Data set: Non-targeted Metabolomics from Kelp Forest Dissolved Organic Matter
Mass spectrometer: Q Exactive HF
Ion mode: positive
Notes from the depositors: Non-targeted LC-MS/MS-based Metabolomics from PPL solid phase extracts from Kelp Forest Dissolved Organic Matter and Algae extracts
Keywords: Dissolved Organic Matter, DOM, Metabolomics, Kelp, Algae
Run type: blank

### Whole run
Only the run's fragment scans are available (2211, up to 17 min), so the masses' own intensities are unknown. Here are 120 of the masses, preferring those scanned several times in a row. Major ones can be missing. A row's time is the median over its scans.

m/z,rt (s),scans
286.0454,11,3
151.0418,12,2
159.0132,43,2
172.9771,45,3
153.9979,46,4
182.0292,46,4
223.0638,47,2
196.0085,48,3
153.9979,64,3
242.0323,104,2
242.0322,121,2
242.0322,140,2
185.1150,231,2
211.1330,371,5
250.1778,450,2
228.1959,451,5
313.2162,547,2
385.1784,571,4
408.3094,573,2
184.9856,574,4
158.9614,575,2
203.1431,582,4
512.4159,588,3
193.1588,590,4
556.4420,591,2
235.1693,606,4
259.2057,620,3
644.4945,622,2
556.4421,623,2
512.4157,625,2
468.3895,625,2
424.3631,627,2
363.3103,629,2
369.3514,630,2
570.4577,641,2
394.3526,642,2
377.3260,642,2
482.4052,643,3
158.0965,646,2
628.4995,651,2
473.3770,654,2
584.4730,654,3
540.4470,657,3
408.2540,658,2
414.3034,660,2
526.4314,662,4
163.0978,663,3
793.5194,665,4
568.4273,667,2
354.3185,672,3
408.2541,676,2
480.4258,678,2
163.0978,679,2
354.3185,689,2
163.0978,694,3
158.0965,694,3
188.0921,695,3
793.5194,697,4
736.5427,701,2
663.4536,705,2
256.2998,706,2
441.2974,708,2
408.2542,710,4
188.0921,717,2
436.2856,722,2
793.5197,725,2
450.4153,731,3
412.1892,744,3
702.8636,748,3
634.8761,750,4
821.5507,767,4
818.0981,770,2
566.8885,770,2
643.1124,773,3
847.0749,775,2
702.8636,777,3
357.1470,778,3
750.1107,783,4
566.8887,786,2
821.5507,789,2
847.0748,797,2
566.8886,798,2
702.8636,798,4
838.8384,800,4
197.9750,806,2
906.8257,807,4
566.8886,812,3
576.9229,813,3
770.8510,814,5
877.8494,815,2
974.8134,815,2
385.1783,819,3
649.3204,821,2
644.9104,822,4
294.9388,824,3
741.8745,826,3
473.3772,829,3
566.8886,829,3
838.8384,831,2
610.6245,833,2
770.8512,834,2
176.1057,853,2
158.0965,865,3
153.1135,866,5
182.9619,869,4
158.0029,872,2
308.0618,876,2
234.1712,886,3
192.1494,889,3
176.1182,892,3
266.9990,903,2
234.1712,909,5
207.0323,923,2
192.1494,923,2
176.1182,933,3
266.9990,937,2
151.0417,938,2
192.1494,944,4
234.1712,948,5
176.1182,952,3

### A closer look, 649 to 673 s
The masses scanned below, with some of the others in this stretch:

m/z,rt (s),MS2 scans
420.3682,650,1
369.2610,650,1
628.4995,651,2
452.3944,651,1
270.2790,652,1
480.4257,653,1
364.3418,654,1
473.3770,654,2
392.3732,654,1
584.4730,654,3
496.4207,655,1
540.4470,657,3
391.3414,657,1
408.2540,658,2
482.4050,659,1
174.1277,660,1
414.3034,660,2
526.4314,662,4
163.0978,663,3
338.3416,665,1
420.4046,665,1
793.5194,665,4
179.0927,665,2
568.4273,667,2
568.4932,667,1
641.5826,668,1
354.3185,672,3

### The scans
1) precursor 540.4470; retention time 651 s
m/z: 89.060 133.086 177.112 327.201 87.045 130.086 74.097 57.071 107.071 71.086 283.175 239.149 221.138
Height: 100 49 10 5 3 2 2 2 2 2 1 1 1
[M+NH4]+ of C28H58O8; a weak lead is CCCCCCCCCCCCCCOCCOCCOCCOCCOCCOCCOCCO or something close to it.

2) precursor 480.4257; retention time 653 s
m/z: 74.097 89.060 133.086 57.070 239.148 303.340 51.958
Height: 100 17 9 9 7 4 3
Tentative composition C26H58NO6+. Likely class: Organooxygen compounds.
Fragment ions:
57.070 = C4H9+

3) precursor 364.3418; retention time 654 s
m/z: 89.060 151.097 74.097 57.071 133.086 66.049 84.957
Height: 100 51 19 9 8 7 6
Likely formula C20H42O4 ([M+NH4]+, ion C20H46NO4+). Likely class: Organooxygen compounds.
Chance of each structure for C20H42O4 [M+NH4]+:
2-[2-(2-tetradecoxyethoxy)ethoxy]ethanol, CCCCCCCCCCCCCCOCCOCCOCCO: 0.51
2-[2-(2-tetradecan-2-yloxyethoxy)ethoxy]ethanol, CCCCCCCCCCCCC(C)OCCOCCOCCO: 0.05
other: 0.44
Fragment ions:
151.097 = C6H15O4+
57.071 = C4H9+

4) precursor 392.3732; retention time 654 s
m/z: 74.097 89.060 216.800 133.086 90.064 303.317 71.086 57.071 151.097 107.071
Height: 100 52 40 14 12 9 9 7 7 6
Tentative composition C22H50NO4+. Likely class: Organooxygen compounds.
Fragment ions:
151.097 = C6H15O4+
107.071 = C4H11O3+
71.086 = C5H11+
57.071 = C4H9+

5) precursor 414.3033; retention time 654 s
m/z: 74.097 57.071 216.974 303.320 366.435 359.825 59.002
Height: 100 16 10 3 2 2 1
Candidate ion formulas, none certain: C23H44NO3S+ 0.48.

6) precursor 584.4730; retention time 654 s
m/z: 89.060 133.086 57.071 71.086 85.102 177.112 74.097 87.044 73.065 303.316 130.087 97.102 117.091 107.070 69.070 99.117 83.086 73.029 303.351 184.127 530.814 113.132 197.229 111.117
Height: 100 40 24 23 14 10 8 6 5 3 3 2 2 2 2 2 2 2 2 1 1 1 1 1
[M+NH4]+ of C30H62O9; a weak lead is CCCCCCCCCCCCCCOCCOCCOCCOCCOCCOCCOCCOCCO or something close to it. Likely class: Organooxygen compounds.
Fragment ions:
177.112 = C8H17O4+
133.086 = C6H13O3+
89.060 = C4H9O2+
87.044 = C4H7O2+
85.102 = C6H13+
73.065 = C4H9O+
71.086 = C5H11+
57.071 = C4H9+

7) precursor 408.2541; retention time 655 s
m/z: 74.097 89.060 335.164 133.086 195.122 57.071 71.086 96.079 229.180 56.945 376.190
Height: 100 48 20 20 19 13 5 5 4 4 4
Not annotated.

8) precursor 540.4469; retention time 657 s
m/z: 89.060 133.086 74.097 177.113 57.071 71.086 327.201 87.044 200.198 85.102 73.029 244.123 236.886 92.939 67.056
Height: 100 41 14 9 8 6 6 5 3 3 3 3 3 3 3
[M+NH4]+ of C28H58O8; a weak lead is CCCCCCCCCCCCCCOCCOCCOCCOCCOCCOCCOCCO or something close to it. Likely class: Organooxygen compounds.
Fragment ions:
87.044 = C4H7O2+
71.086 = C5H11+
57.071 = C4H9+

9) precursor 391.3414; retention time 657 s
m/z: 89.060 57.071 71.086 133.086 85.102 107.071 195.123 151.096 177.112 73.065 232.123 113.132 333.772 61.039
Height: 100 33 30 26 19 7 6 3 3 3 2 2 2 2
[M+H]+ of C22H46O5; a weak lead is 2-[2-[2-(2-tetradecoxyethoxy)ethoxy]ethoxy]ethanol, CCCCCCCCCCCCCCOCCOCCOCCOCCO or something close to it.
Fragment ions:
195.123 = C8H19O5+
107.071 = C4H11O3+
85.102 = C6H13+
71.086 = C5H11+
57.071 = C4H9+

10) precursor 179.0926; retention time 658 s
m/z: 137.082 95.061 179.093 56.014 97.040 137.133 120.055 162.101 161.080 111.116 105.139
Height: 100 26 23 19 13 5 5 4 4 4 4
Likely formula C8H10N4O ([M+H]+, ion C8H11N4O+).
Fragment ions:
179.093 = precursor
137.082 = C6H9N4+
120.055 = C6H6N3+
97.040 = C4H5N2O+
95.061 = C5H7N2+
56.014 = C2H2NO+

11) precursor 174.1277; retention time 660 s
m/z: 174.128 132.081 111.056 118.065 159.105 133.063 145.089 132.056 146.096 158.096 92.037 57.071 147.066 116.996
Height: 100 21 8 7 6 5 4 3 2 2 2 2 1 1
[M+H]+ of C12H15N, probably 2,2,4-Trimethyl-1,2-dihydroquinoline, CC1=CC(C)(C)Nc2ccccc21. Likely class: Quinolines and derivatives.
Chance of each structure for C12H15N [M+H]+:
2,2,4-Trimethyl-1,2-dihydroquinoline, CC1=CC(C)(C)Nc2ccccc21: 0.84
other: 0.16
Fragment ions:
174.128 = precursor
159.105 = C11H13N+•
158.096 = C11H12N+
146.096 = C10H12N+
145.089 = C10H11N+•
132.081 = C9H10N+
118.065 = C8H8N+
57.071 = C4H9+

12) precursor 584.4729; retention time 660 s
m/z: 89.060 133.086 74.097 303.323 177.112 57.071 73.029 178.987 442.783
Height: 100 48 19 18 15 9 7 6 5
[M+NH4]+ of C30H62O9; a weak lead is CCCCCCCCCCCCCCOCCOCCOCCOCCOCCOCCOCCOCCO or something close to it.
Fragment ions:
177.112 = C8H17O4+
133.086 = C6H13O3+
89.060 = C4H9O2+
73.029 = C3H5O2+
57.071 = C4H9+

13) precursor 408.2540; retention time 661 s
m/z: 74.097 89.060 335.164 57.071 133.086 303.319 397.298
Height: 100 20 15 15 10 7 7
Unassigned.

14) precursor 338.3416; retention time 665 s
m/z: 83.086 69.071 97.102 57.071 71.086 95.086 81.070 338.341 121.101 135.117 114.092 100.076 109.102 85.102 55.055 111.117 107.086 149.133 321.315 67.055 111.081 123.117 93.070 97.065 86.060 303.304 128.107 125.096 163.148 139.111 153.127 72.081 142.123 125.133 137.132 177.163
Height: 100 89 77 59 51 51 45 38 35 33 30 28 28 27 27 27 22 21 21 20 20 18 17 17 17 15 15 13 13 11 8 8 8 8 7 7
Likely formula C22H43NO ([M+H]+, ion C22H44NO+). Likely class: Fatty Acyls.
Fragment ions:
338.341 = precursor
321.315 = C22H41O+
163.148 = C12H19+
153.127 = C10H17O+
149.133 = C11H17+
142.123 = C8H16NO+
139.111 = C9H15O+
137.132 = C10H17+
135.117 = C10H15+
128.107 = C7H14NO+
125.133 = C9H17+
125.096 = C8H13O+
123.117 = C9H15+
121.101 = C9H13+
114.092 = C6H12NO+
111.117 = C8H15+
111.081 = C7H11O+
109.102 = C8H13+
107.086 = C8H11+
100.076 = C5H10NO+
97.102 = C7H13+
97.065 = C6H9O+
95.086 = C7H11+
93.070 = C7H9+
86.060 = C4H8NO+
85.102 = C6H13+
83.086 = C6H11+
81.070 = C6H9+
72.081 = C4H10N+
71.086 = C5H11+
69.071 = C5H9+
67.055 = C5H7+
57.071 = C4H9+
55.055 = C4H7+

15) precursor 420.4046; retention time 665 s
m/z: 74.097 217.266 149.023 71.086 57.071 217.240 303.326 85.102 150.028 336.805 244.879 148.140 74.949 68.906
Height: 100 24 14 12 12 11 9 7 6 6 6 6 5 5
No annotation.

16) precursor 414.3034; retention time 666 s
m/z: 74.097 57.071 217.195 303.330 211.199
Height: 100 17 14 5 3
Candidate ion formulas, none certain: C23H44NO3S+ 0.54. Top candidate: [M+H]+ of C23H43NO3S. If C23H44NO3S+: fragments: 217.195 C16H25+, 74.097 C4H12N+, 57.071 C4H9+.

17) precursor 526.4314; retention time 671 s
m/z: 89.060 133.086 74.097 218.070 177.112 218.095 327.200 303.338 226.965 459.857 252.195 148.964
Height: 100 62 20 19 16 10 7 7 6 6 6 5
Tentative composition C27H60NO8+.
Chance of each structure for C27H56O8 [M+NH4]+:
CCCCCCCCCCCCCOCCOCCOCCOCCOCCOCCOCCO: 0.24
CC(C)CCCCCCCCCCOCCOCCOCCOCCOCCOCCOCCO: 0.03
CCCCCCCCCCCC(C)OCCOCCOCCOCCOCCOCCOCCO (in silico): 0.03
other: 0.70

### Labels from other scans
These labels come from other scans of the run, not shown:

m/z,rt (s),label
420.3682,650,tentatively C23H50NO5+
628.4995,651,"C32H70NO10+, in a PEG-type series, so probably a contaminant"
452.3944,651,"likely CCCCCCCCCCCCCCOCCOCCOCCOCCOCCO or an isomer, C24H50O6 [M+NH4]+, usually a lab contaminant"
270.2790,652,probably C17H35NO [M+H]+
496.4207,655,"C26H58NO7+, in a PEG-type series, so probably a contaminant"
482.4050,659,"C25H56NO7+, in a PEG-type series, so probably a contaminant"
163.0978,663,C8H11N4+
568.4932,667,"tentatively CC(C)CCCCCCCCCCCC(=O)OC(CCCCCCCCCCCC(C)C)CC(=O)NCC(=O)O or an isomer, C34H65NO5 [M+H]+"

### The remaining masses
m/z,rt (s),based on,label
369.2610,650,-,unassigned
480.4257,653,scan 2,"tentatively C26H58NO6+, in a PEG-type series, so probably a contaminant"
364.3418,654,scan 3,probably C20H42O4 [M+NH4]+
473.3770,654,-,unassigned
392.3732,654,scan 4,"tentatively C22H50NO4+, in a PEG-type series, so probably a contaminant"
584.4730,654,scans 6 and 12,"tentatively CCCCCCCCCCCCCCOCCOCCOCCOCCOCCOCCOCCOCCO or an isomer, C30H62O9 [M+NH4]+, usually a lab contaminant"
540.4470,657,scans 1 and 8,"tentatively CCCCCCCCCCCCCCOCCOCCOCCOCCOCCOCCOCCO or an isomer, C28H58O8 [M+NH4]+, usually a lab contaminant"
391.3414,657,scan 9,"tentatively 2-[2-[2-(2-tetradecoxyethoxy)ethoxy]ethoxy]ethanol or an isomer, C22H46O5 [M+H]+, usually a lab contaminant"
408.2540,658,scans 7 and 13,unassigned
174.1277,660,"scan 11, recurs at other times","likely 2,2,4-Trimethyl-1,2-dihydroquinoline, C12H15N [M+H]+, usually a lab contaminant (perhaps background, or a peak's tail)"
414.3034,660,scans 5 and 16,unassigned
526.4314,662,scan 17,"tentatively C27H60NO8+, in a PEG-type series, so probably a contaminant"
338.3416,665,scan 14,probably C22H43NO [M+H]+
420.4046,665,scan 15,unassigned
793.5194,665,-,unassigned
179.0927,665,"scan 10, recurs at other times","probably C8H10N4O [M+H]+ (perhaps background, or a peak's tail)"
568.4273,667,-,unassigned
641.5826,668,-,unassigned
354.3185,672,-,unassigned